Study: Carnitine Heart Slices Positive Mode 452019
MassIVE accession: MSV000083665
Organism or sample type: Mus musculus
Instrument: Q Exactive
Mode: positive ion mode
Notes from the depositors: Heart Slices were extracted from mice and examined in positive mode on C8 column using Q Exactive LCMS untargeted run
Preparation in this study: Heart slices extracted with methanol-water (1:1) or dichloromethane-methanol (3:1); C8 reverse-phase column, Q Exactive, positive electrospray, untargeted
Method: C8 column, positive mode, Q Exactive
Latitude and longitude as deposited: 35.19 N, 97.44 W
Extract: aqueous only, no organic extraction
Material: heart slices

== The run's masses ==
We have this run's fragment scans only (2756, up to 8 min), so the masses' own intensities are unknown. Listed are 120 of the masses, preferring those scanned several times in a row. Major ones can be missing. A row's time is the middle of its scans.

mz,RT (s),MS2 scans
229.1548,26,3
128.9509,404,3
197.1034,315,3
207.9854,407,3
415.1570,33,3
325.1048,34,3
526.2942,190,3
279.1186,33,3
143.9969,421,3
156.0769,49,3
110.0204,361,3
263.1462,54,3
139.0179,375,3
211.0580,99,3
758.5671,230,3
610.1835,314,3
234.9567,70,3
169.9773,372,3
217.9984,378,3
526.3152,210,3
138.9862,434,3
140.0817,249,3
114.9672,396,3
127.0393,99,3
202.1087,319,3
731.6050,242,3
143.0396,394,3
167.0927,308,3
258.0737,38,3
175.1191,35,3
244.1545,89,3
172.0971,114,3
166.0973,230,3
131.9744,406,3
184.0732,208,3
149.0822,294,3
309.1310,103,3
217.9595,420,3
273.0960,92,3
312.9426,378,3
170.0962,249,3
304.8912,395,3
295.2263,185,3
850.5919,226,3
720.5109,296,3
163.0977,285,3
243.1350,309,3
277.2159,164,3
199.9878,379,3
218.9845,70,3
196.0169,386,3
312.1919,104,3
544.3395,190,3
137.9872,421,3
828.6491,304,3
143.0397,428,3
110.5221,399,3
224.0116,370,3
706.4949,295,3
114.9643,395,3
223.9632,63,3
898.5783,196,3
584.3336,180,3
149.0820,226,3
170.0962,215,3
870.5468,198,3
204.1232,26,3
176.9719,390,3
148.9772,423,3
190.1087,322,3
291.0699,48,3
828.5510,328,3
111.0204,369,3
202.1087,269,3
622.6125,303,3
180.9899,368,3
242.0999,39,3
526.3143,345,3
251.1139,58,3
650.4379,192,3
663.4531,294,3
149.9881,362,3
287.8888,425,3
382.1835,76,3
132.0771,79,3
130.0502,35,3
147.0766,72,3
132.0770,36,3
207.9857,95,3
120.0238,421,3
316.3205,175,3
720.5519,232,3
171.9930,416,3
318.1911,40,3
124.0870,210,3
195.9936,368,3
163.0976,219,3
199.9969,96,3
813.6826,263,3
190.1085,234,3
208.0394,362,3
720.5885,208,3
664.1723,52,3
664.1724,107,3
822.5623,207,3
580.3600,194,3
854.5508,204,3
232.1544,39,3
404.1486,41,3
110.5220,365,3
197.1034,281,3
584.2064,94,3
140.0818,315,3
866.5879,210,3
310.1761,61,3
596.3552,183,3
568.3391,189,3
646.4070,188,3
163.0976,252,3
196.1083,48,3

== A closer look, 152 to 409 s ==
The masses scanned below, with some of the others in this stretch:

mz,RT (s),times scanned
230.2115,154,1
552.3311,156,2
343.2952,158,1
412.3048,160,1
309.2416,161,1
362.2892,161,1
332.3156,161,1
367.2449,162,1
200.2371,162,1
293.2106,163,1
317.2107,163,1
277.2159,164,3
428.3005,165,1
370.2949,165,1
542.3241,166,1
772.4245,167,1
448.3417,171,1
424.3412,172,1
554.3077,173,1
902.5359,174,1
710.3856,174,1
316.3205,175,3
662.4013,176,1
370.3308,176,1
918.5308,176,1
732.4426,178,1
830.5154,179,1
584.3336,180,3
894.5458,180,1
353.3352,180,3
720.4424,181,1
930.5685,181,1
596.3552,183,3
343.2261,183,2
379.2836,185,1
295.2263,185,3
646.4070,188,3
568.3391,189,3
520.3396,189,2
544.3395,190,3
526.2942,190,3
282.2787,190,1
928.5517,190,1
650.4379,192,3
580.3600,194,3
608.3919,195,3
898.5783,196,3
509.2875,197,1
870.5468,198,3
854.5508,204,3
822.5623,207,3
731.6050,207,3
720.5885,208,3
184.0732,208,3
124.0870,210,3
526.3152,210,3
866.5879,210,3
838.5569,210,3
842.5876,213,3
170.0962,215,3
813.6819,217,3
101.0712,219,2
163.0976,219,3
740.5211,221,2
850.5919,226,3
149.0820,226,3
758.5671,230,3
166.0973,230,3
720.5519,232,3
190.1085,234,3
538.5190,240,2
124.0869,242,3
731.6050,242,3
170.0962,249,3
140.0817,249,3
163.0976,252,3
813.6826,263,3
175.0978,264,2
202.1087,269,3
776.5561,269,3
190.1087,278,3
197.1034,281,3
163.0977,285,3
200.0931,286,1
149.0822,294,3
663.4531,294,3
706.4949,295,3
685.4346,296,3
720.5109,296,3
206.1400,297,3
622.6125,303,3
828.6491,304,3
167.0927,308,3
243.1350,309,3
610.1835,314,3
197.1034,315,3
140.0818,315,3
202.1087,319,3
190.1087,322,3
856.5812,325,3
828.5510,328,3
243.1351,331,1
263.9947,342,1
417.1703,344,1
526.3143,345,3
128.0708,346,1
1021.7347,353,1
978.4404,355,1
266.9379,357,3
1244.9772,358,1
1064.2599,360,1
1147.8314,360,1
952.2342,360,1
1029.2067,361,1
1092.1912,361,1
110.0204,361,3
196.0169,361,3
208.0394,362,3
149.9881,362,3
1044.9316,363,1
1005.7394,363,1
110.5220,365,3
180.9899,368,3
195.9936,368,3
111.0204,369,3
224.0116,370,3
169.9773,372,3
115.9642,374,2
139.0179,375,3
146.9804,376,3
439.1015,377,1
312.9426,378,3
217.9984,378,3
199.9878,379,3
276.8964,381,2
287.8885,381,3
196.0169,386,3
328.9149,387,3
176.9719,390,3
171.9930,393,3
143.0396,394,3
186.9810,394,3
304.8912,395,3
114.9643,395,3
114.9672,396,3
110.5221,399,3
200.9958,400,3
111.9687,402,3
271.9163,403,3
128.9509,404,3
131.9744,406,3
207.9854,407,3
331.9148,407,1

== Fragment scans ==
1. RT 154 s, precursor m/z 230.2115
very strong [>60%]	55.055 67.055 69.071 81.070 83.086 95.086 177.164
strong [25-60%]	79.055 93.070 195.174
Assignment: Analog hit: Amafolone | CC12CCC3C(CCC4CC(N)C(O)CC43C)C1CCC2=O | [M+H]+ | delta -76.0313 | -C6H4. That gives C13H27NO2 ([M+H]+). The scaffold is a hypothesis.
Fragment ions: 195.174 C13H23O+ | 177.164 C13H21+ | 95.086 C7H11+ | 93.070 C7H9+ | 83.086 C6H11+ | 81.070 C6H9+ | 79.055 C6H7+ | 69.071 C5H9+ | 67.055 C5H7+ | 55.055 C4H7+

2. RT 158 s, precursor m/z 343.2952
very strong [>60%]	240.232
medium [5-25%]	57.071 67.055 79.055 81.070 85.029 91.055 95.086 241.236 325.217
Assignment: Composition C19H39N2O3+; not identified further.
Fragment ions: 240.232 C15H30NO+ | 95.086 C7H11+ | 91.055 C7H7+ | 85.029 C4H5O2+ | 81.070 C6H9+ | 79.055 C6H7+ | 67.055 C5H7+ | 57.071 C4H9+

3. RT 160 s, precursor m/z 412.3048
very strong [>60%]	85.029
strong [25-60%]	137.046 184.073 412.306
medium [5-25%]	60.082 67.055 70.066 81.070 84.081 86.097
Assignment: Level 3: CAR 16:2;O | C23H41NO5 | [M+H]+.
Fragment ions: 412.306 precursor | 86.097 C5H12N+ | 85.029 C4H5O2+ | 84.081 C5H10N+ | 81.070 C6H9+ | 70.066 C4H8N+ | 67.055 C5H7+ | 60.082 C3H10N+

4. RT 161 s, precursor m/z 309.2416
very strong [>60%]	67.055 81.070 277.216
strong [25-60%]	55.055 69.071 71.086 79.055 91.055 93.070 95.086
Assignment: Losses from the precursor: CH4O to 277.216. Small ions: 95.086 C7H11+, 93.070 C7H9+, 91.055 C7H7+, 81.070 C6H9+, 79.055 C6H7+, 71.086 C5H11+, 69.071 C5H9+, 67.055 C5H7+, 55.055 C4H7+. Commonly read as 91.055 (benzyl or tropylium), though other structures fit. No confident formula. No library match.

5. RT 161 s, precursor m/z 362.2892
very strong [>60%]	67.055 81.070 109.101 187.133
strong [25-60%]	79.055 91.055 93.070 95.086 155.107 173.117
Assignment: Candidate ion formulas, none certain: C19H40NO5+ 0.81. If C19H40NO5+: assigned product ions: 187.133 C10H19O3+, 173.117 C9H17O3+, 155.107 C9H15O2+, 109.101 C8H13+, 95.086 C7H11+, 93.070 C7H9+, 91.055 C7H7+, 81.070 C6H9+, 79.055 C6H7+, 67.055 C5H7+. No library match.

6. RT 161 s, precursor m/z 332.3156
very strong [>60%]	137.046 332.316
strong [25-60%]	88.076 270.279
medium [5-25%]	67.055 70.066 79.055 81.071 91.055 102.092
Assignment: Tentative composition C19H42NO3+.
Fragment ions: 332.316 precursor | 270.279 C17H36NO+ | 91.055 C7H7+ | 81.071 C6H9+ | 79.055 C6H7+ | 67.055 C5H7+

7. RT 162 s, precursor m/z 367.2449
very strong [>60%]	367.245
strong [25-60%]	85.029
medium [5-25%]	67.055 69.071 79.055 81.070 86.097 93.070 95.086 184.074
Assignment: Small ions: 95.086 C7H11+, 93.070 C7H9+, 86.097 C5H12N+, 85.029 C4H5O2+, 81.070 C6H9+, 79.055 C6H7+, 69.071 C5H9+, 67.055 C5H7+. No confident formula. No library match. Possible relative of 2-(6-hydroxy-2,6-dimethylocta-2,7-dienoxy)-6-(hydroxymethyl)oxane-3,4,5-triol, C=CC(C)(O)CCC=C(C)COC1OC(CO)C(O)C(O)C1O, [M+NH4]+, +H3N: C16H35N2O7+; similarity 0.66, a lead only.

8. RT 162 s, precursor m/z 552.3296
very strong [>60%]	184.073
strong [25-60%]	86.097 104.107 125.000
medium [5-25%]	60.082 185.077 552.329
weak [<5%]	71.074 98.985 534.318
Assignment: A weak lead: LPC 18:2;O2, C26H50NO9P, [M+H]+.
Fragment ions: 552.329 precursor | 534.318 C26H49NO8P+ | 184.073 C5H15NO4P+ | 125.000 C2H6O4P+ | 104.107 C5H14NO+ | 98.985 H4O4P+ | 86.097 C5H12N+ | 60.082 C3H10N+

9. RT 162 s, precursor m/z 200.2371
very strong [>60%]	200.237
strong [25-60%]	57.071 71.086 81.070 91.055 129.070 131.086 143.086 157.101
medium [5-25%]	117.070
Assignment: Tentative composition C13H30N+.

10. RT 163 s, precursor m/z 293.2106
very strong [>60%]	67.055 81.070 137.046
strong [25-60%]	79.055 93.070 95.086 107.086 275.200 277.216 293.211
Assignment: Composition C18H29O3+; not identified further.
Fragment ions: 293.211 precursor | 275.200 C18H27O2+ | 107.086 C8H11+ | 95.086 C7H11+ | 93.070 C7H9+ | 81.070 C6H9+ | 79.055 C6H7+ | 67.055 C5H7+

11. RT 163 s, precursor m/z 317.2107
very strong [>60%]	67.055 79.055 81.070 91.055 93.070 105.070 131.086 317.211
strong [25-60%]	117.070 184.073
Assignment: Small ions: 131.086 C10H11+, 117.070 C9H9+, 105.070 C8H9+, 93.070 C7H9+, 91.055 C7H7+, 81.070 C6H9+, 79.055 C6H7+, 67.055 C5H7+. Commonly read as 91.055 (benzyl or tropylium), though other structures fit. No confident formula. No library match.

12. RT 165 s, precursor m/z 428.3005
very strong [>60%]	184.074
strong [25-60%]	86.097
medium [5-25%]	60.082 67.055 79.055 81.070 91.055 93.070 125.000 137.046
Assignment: Small ions: 93.070 C7H9+, 91.055 C7H7+, 86.097 C5H12N+, 81.070 C6H9+, 79.055 C6H7+, 67.055 C5H7+, 60.082 C3H10N+. No confident formula. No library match.

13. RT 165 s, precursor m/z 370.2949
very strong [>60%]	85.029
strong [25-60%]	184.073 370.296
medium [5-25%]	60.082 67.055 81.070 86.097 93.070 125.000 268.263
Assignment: Level 3: CAR 14:1 | C21H39NO4 | [M+H]+.
Fragment ions: 370.296 precursor | 268.263 C17H34NO+ | 93.070 C7H9+ | 86.097 C5H12N+ | 85.029 C4H5O2+ | 81.070 C6H9+ | 67.055 C5H7+ | 60.082 C3H10N+

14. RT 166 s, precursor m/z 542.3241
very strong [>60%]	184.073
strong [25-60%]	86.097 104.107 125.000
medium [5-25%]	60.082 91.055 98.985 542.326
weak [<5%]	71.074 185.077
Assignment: lysophosphatidylcholine; LPC 20:5; C28H48NO7P; [M+H]+.
Fragment ions: 542.326 precursor | 184.073 C5H15NO4P+ | 125.000 C2H6O4P+ | 104.107 C5H14NO+ | 98.985 H4O4P+ | 91.055 C7H7+ | 86.097 C5H12N+ | 60.082 C3H10N+

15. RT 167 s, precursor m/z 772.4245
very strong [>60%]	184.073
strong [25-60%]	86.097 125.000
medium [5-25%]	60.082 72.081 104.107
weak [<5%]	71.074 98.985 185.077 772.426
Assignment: Likely formula C36H63N5O11P ([M]+, ion C36H63N5O11P+). Likely class: Glycerophospholipids.
Structure candidates for C36H63N5O11P [M]+, most likely first: CCCCCCCCCCCCCCCC(=O)OCC(COP(=O)(O)OCC[N+](C)(C)C)OC(=O)CCCCCNc1ccc([N+](=O)[O-])c2nonc12 43% | something else 57%
Fragment ions: 772.426 precursor | 184.073 C5H15NO4P+ | 125.000 C2H6O4P+ | 104.107 C5H14NO+ | 98.985 H4O4P+ | 86.097 C5H12N+ | 72.081 C4H10N+ | 60.082 C3H10N+

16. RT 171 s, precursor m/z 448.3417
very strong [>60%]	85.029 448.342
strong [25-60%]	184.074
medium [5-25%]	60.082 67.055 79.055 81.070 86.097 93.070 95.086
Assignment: C27H45NO4, seen as [M+H]+: CAR 20:4. Compound class: acylcarnitine.
Fragment ions: 448.342 precursor | 95.086 C7H11+ | 93.070 C7H9+ | 85.029 C4H5O2+ | 81.070 C6H9+ | 79.055 C6H7+ | 67.055 C5H7+ | 60.082 C3H10N+

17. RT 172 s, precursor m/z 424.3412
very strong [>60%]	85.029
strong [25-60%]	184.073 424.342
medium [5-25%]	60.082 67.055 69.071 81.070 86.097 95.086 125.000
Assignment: CAR 18:2, C25H45NO4, [M+H]+; acylcarnitine by its class-specific fragments.
Fragment ions: 424.342 precursor | 95.086 C7H11+ | 86.097 C5H12N+ | 85.029 C4H5O2+ | 81.070 C6H9+ | 69.071 C5H9+ | 67.055 C5H7+ | 60.082 C3H10N+

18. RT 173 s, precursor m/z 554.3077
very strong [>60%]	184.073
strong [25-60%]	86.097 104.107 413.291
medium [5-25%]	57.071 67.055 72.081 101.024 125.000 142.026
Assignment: Composition C25H49NO10P+; not identified further. Likely class: Glycerophospholipids.
Fragment ions: 413.291 C23H41O6+ | 184.073 C5H15NO4P+ | 142.026 C2H9NO4P+ | 125.000 C2H6O4P+ | 104.107 C5H14NO+ | 101.024 C4H5O3+ | 86.097 C5H12N+ | 72.081 C4H10N+ | 67.055 C5H7+ | 57.071 C4H9+

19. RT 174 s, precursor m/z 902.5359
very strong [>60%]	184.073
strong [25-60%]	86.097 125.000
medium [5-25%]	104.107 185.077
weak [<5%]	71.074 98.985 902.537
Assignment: Small ions: 104.107 C5H14NO+, 86.097 C5H12N+. No confident formula. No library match.

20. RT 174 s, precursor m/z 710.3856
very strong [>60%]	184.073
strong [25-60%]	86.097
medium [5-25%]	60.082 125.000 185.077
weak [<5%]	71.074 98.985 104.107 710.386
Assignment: Small ions: 86.097 C5H12N+, 60.082 C3H10N+. No confident formula. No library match.

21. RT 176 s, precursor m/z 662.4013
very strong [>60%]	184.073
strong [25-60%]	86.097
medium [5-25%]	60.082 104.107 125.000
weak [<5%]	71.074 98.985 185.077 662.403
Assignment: Tentative composition C33H61NO10P+.
Fragment ions: 662.403 precursor | 184.073 C5H15NO4P+ | 125.000 C2H6O4P+ | 104.107 C5H14NO+ | 86.097 C5H12N+ | 60.082 C3H10N+

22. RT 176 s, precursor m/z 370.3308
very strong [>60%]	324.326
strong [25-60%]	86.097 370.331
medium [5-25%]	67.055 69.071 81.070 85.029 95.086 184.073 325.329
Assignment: Likely formula C22H43NO3 ([M+H]+, ion C22H44NO3+).
Structure candidates for C22H43NO3 [M+H]+, most likely first: Leu-C16:0, CCCCCCCCCCCCCCCC(=O)NC(CC(C)C)C(=O)O 6% | N-Palmitoyl isoleucine, CCCCCCCCCCCCCCCC(=O)NC(C(=O)O)C(C)CC 3% | 2-acetamidoicosanoic acid, CCCCCCCCCCCCCCCCCCC(NC(C)=O)C(=O)O 3% | something else 88%
Fragment ions: 370.331 precursor | 324.326 C21H42NO+ | 95.086 C7H11+ | 86.097 C5H12N+ | 85.029 C4H5O2+ | 81.070 C6H9+ | 69.071 C5H9+ | 67.055 C5H7+

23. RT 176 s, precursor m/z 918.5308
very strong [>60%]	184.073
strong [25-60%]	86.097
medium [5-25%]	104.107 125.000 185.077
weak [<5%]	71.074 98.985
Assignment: Small ions: 104.107 C5H14NO+, 86.097 C5H12N+. No confident formula. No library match.

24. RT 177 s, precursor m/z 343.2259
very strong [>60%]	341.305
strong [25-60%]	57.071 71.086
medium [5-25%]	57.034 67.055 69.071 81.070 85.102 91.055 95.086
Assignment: Composition C22H31O3+; not identified further.
Fragment ions: 95.086 C7H11+ | 91.055 C7H7+ | 85.102 C6H13+ | 81.070 C6H9+ | 71.086 C5H11+ | 69.071 C5H9+ | 67.055 C5H7+ | 57.071 C4H9+ | 57.034 C3H5O+

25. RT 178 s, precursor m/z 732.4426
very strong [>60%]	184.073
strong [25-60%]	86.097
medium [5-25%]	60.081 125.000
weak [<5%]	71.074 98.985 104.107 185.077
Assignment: Tentative composition C37H67NO11P+.
Fragment ions: 184.073 C5H15NO4P+ | 125.000 C2H6O4P+ | 86.097 C5H12N+ | 60.081 C3H10N+

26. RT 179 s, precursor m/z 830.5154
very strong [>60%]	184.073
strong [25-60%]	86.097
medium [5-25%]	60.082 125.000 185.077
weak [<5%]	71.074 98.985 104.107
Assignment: Small ions: 86.097 C5H12N+, 60.082 C3H10N+. No confident formula. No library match.

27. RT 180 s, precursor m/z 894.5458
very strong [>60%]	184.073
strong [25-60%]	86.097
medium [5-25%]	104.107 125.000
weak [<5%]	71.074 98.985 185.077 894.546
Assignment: Small ions: 104.107 C5H14NO+, 86.097 C5H12N+. No confident formula. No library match.

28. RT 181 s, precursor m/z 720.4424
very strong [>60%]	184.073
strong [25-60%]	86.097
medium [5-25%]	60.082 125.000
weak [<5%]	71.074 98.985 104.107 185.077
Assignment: Probably PC 28:3;O3, C36H66NO11P, as [M+H]+.
Fragment ions: 184.073 C5H15NO4P+ | 125.000 C2H6O4P+ | 86.097 C5H12N+ | 60.082 C3H10N+

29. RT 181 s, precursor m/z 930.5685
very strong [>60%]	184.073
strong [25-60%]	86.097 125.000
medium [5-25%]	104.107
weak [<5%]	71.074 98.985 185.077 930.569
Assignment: Small ions: 104.107 C5H14NO+, 86.097 C5H12N+. No confident formula. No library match.

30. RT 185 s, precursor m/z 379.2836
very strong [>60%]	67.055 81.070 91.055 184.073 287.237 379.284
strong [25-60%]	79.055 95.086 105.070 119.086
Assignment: Small ions: 119.086 C9H11+, 105.070 C8H9+, 95.086 C7H11+, 91.055 C7H7+, 81.070 C6H9+, 79.055 C6H7+, 67.055 C5H7+. Commonly read as 91.055 (benzyl or tropylium), though other structures fit. No confident formula. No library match.

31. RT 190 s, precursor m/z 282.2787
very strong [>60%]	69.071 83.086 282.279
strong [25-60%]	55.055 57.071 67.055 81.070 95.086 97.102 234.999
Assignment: Composition C18H36NO+; not identified further. May be an in-source fragment.
Fragment ions: 282.279 precursor | 97.102 C7H13+ | 95.086 C7H11+ | 83.086 C6H11+ | 81.070 C6H9+ | 69.071 C5H9+ | 67.055 C5H7+ | 57.071 C4H9+ | 55.055 C4H7+

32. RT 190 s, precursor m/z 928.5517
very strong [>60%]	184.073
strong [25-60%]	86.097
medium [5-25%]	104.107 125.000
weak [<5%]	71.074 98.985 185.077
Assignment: Small ions: 104.107 C5H14NO+, 86.097 C5H12N+. No confident formula. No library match.

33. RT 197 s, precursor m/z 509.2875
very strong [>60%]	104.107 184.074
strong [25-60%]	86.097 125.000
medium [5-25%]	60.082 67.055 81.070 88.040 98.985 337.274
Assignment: Small ions: 104.107 C5H14NO+, 88.040 C3H6NO2+, 86.097 C5H12N+, 81.070 C6H9+, 67.055 C5H7+, 60.082 C3H10N+. Commonly read as 104.107 (choline), though other structures fit. No confident formula. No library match.

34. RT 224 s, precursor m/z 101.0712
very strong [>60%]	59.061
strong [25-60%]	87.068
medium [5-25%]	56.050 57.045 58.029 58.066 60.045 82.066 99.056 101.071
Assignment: Likely formula C4H8N2O ([M+H]+, ion C4H9N2O+).
Fragment ions: 101.071 precursor | 60.045 C2H6NO+ | 59.061 C2H7N2+ | 58.066 C3H8N+ | 58.029 C2H4NO+ | 57.045 C2H5N2+ | 56.050 C3H6N+

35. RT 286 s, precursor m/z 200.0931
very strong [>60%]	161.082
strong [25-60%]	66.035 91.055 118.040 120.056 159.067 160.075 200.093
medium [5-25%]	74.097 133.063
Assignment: Tentative composition C10H10N5+. This ion alone may not settle the call.
Fragment ions: 200.093 precursor | 161.082 C8H9N4+ | 160.075 C8H8N4+• | 159.067 C8H7N4+ | 133.063 C7H7N3+• | 120.056 C6H6N3+ | 118.040 C6H4N3+ | 91.055 C7H7+ | 66.035 C4H4N+

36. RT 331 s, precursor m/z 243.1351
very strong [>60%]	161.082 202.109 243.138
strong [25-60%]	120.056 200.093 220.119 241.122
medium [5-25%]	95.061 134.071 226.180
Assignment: Candidate ion formulas, none certain: C12H15N6+ 0.59. If C12H15N6+: fragments: 202.109 C10H12N5+, 200.093 C10H10N5+, 161.082 C8H9N4+, 134.071 C7H8N3+, 120.056 C6H6N3+, 95.061 C5H7N2+. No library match.

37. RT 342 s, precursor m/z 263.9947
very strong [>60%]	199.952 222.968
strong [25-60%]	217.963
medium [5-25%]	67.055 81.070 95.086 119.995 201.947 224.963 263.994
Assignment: No confident formula. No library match.

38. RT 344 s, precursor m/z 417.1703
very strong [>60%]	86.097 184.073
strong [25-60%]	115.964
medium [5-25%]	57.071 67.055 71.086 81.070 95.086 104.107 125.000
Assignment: Small ions: 104.107 C5H14NO+, 95.086 C7H11+, 86.097 C5H12N+, 81.070 C6H9+, 71.086 C5H11+, 67.055 C5H7+, 57.071 C4H9+. Commonly read as 104.107 (choline), though other structures fit. No confident formula. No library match.

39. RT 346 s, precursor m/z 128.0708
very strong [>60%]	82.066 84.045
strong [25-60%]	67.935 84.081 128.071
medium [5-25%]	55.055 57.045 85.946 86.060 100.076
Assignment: Composition C6H10NO2+; not identified further.
Fragment ions: 128.071 precursor | 100.076 C5H10NO+ | 86.060 C4H8NO+ | 84.081 C5H10N+ | 84.045 C4H6NO+ | 82.066 C5H8N+ | 55.055 C4H7+

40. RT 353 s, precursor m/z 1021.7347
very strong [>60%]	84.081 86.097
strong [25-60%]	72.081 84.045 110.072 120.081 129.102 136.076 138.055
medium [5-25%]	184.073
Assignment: Small ions: 120.081 C8H10N+, 110.072 C5H8N3+, 86.097 C5H12N+, 84.081 C5H10N+, 84.045 C4H6NO+, 72.081 C4H10N+. Commonly read as 120.081 (phenylalanine immonium), 110.072 (histidine immonium), 84.081 (lysine or pipecolate immonium), though other structures fit. No confident formula. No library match.

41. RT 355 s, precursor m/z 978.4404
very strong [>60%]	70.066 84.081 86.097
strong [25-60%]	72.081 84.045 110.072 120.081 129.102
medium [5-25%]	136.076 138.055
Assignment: Small ions: 120.081 C8H10N+, 110.072 C5H8N3+, 86.097 C5H12N+, 84.081 C5H10N+, 84.045 C4H6NO+, 72.081 C4H10N+, 70.066 C4H8N+. Commonly read as 120.081 (phenylalanine immonium), 110.072 (histidine immonium), 84.081 (lysine or pipecolate immonium), though other structures fit. No confident formula. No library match.

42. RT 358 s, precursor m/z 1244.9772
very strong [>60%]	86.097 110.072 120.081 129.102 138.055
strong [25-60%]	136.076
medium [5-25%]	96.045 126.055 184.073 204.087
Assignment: Small ions: 120.081 C8H10N+, 110.072 C5H8N3+, 86.097 C5H12N+. Commonly read as 120.081 (phenylalanine immonium), 110.072 (histidine immonium), though other structures fit. No confident formula. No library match.

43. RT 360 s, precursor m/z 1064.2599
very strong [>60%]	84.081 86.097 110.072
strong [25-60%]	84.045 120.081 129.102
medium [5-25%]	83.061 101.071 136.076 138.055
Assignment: Small ions: 120.081 C8H10N+, 101.071 C4H9N2O+, 86.097 C5H12N+, 84.081 C5H10N+, 84.045 C4H6NO+, 83.061 C4H7N2+. Commonly read as 120.081 (phenylalanine immonium), 84.081 (lysine or pipecolate immonium), 84.045 (glutamate or glutamine fragment), though other structures fit. No confident formula. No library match.

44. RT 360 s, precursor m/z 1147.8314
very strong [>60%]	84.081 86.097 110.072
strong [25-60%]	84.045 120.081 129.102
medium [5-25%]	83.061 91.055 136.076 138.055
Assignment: Small ions: 120.081 C8H10N+, 91.055 C7H7+, 86.097 C5H12N+, 84.081 C5H10N+, 84.045 C4H6NO+, 83.061 C4H7N2+. Commonly read as 120.081 (phenylalanine immonium), 84.081 (lysine or pipecolate immonium), 84.045 (glutamate or glutamine fragment), though other structures fit. No confident formula. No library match.

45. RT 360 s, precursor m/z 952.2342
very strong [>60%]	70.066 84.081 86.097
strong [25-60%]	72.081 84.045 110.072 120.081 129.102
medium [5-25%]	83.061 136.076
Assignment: Small ions: 120.081 C8H10N+, 110.072 C5H8N3+, 86.097 C5H12N+, 84.081 C5H10N+, 84.045 C4H6NO+, 83.061 C4H7N2+, 72.081 C4H10N+, 70.066 C4H8N+. Commonly read as 120.081 (phenylalanine immonium), 110.072 (histidine immonium), 84.081 (lysine or pipecolate immonium), though other structures fit. No confident formula. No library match.

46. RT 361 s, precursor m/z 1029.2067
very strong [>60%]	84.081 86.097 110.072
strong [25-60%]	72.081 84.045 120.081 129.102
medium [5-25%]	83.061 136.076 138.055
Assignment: Small ions: 120.081 C8H10N+, 110.072 C5H8N3+, 86.097 C5H12N+, 84.081 C5H10N+, 84.045 C4H6NO+, 83.061 C4H7N2+, 72.081 C4H10N+. Commonly read as 120.081 (phenylalanine immonium), 110.072 (histidine immonium), 84.081 (lysine or pipecolate immonium), though other structures fit. No confident formula. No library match.

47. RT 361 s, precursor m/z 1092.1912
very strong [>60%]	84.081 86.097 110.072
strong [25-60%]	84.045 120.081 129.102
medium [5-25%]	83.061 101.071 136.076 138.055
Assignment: Small ions: 120.081 C8H10N+, 110.072 C5H8N3+, 101.071 C4H9N2O+, 86.097 C5H12N+, 84.081 C5H10N+, 84.045 C4H6NO+, 83.061 C4H7N2+. Commonly read as 120.081 (phenylalanine immonium), 110.072 (histidine immonium), 84.081 (lysine or pipecolate immonium), though other structures fit. No confident formula. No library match.

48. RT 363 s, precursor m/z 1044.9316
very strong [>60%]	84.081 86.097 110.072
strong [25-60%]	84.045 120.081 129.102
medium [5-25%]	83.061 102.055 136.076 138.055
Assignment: Small ions: 120.081 C8H10N+, 110.072 C5H8N3+, 102.055 C4H8NO2+, 86.097 C5H12N+, 84.081 C5H10N+, 84.045 C4H6NO+, 83.061 C4H7N2+. Commonly read as 120.081 (phenylalanine immonium), 110.072 (histidine immonium), 84.081 (lysine or pipecolate immonium), though other structures fit. No confident formula. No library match.

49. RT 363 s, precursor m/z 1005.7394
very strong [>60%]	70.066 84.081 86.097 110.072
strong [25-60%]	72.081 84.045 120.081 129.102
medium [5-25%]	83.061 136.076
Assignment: Small ions: 120.081 C8H10N+, 110.072 C5H8N3+, 86.097 C5H12N+, 84.081 C5H10N+, 84.045 C4H6NO+, 83.061 C4H7N2+, 72.081 C4H10N+, 70.066 C4H8N+. Commonly read as 120.081 (phenylalanine immonium), 110.072 (histidine immonium), 84.081 (lysine or pipecolate immonium), though other structures fit. No confident formula. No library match.

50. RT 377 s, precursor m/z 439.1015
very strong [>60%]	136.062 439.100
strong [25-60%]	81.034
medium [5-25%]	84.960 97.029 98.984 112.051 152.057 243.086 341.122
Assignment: Tentative composition C17H20N4O8P+. Likely class: Pteridines and derivatives.
Structure candidates, most likely first: Cc1cc2nc3c(O)nc(=O)nc-3n(CC(O)C(O)C3COP(=O)(O)O3)c2cc1C as [M+H]+ 31% | flavin mononucleotide, Cc1cc2nc3c(O)nc(=O)nc-3n(CC(O)C(O)C(O)COP(=O)(O)O)c2cc1C as [M+H-H2O]+ 7% | something else 62%
Fragment ions: 439.100 precursor | 152.057 C4H10NO5+ | 136.062 C4H10NO4+ | 112.051 C4H6N3O+ | 98.984 H4O4P+ | 97.029 C5H5O2+ | 81.034 C5H5O+

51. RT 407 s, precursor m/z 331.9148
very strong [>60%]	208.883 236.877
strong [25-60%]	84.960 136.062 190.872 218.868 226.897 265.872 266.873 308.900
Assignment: Reads as inorganic or metal-containing ion.

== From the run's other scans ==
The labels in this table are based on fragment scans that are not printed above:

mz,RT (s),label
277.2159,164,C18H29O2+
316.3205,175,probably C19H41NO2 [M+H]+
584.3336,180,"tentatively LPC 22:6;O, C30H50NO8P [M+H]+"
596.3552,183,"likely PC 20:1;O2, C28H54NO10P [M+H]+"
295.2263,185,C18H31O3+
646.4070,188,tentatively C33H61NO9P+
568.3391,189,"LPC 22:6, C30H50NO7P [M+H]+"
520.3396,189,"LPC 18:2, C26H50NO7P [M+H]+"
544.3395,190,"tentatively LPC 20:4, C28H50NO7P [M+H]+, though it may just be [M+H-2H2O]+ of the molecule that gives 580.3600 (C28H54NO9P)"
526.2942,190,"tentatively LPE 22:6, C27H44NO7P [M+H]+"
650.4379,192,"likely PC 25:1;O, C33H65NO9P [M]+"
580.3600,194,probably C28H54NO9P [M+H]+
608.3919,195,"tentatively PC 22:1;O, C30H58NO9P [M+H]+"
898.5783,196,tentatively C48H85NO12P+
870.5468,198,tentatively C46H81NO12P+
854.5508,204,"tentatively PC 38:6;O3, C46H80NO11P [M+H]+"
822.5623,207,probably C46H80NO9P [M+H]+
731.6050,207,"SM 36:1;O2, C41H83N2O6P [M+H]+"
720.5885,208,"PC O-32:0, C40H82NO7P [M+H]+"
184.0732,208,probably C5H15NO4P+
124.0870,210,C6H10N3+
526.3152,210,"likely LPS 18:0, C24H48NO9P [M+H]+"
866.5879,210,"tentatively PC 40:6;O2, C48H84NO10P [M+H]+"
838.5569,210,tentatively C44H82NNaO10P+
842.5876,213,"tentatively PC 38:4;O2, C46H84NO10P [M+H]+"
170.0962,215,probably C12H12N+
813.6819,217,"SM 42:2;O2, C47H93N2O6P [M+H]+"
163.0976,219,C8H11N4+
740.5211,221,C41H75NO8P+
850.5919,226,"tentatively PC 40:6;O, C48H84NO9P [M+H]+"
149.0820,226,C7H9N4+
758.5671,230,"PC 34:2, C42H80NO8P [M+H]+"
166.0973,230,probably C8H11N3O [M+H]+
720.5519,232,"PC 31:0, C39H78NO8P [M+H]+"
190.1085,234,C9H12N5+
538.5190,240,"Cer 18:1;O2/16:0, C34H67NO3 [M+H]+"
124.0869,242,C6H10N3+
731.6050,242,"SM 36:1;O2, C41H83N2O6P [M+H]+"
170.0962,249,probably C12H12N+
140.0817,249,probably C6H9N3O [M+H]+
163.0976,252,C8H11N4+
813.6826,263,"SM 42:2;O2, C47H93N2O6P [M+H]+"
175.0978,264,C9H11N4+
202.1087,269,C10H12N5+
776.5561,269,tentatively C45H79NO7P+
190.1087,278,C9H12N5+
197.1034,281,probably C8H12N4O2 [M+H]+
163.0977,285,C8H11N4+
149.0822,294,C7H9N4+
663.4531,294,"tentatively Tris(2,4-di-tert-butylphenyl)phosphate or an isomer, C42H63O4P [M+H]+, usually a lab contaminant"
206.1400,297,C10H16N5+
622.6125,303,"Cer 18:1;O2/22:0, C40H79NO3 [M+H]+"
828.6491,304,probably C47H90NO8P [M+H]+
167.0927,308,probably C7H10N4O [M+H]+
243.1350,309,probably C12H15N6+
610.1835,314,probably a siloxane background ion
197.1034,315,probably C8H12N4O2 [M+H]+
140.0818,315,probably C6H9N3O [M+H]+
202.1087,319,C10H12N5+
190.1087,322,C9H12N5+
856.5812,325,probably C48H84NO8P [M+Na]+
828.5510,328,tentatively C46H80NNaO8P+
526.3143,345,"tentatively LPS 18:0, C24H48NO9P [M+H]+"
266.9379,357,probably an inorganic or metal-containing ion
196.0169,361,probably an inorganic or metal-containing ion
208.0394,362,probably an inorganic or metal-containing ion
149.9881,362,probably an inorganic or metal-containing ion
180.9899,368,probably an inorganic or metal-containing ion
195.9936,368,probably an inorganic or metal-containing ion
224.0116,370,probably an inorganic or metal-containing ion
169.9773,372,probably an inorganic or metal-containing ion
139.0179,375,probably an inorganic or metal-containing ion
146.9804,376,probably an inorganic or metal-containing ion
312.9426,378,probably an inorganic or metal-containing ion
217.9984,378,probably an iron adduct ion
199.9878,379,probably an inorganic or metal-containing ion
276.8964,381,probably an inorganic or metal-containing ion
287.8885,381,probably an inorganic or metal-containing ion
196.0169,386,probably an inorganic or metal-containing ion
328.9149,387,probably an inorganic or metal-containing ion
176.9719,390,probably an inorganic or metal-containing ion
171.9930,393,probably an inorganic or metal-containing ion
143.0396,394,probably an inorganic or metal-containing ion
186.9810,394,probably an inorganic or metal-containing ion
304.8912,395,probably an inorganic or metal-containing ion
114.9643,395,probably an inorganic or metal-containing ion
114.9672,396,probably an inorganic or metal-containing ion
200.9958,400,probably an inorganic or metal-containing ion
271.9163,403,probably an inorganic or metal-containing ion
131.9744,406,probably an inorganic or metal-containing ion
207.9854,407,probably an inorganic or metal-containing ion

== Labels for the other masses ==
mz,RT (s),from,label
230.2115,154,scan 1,probably C13H27NO2 [M+H]+
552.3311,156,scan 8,"tentatively LPC 18:2;O2, C26H50NO9P [M+H]+"
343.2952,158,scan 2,C19H39N2O3+
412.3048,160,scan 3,"CAR 16:2;O, C23H41NO5 [M+H]+"
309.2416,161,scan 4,unlabelled
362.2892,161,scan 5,unlabelled
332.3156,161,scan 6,tentatively C19H42NO3+
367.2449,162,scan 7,unlabelled
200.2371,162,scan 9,tentatively C13H30N+
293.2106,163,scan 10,C18H29O3+
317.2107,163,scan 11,unlabelled
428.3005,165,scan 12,unlabelled
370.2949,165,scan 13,"CAR 14:1, C21H39NO4 [M+H]+"
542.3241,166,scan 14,"LPC 20:5, C28H48NO7P [M+H]+"
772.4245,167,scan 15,probably C36H63N5O11P [M]+
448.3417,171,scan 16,"putatively CAR 20:4, C27H45NO4 [M+H]+"
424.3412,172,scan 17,"CAR 18:2, C25H45NO4 [M+H]+"
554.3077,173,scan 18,C25H49NO10P+
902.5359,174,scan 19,unlabelled
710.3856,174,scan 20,unlabelled
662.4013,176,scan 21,tentatively C33H61NO10P+
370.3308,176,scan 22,probably C22H43NO3 [M+H]+
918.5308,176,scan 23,unlabelled
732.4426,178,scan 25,tentatively C37H67NO11P+
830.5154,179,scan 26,unlabelled
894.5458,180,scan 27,unlabelled
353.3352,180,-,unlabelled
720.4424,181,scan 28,"likely PC 28:3;O3, C36H66NO11P [M+H]+"
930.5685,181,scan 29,unlabelled
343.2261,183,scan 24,C22H31O3+
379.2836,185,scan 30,unlabelled
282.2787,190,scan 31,C18H36NO+
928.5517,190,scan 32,unlabelled
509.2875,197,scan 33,unlabelled
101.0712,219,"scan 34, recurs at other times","probably C4H8N2O [M+H]+ (perhaps background, or a peak's tail)"
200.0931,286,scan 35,tentatively C10H10N5+
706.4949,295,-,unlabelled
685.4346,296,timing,"probably [M+Na]+ of the molecule that gives 663.4531 (tentatively Tris(2,4-di-tert-butylphenyl)phosphate or an isomer), usually a lab contaminant"
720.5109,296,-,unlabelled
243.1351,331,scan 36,unlabelled
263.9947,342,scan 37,unlabelled
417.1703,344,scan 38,unlabelled
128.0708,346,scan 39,C6H10NO2+
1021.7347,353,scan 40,unlabelled
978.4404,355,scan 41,unlabelled
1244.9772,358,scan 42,unlabelled
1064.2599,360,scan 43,unlabelled
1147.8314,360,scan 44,unlabelled
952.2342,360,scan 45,unlabelled
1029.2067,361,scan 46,unlabelled
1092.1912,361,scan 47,unlabelled
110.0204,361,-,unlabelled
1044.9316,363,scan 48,unlabelled
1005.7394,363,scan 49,unlabelled
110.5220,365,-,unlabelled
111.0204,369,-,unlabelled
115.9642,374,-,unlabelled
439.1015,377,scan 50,tentatively C17H20N4O8P+
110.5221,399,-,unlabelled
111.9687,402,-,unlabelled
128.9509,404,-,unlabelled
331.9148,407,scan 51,probably an inorganic or metal-containing ion

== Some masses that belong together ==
- At 294 s, 2 masses probably come from one molecule, tentatively Tris(2,4-di-tert-butylphenyl)phosphate or an isomer (C42H63O4P), usually a lab contaminant: 663.4531 [M+H]+ and 685.4346 [M+Na]+.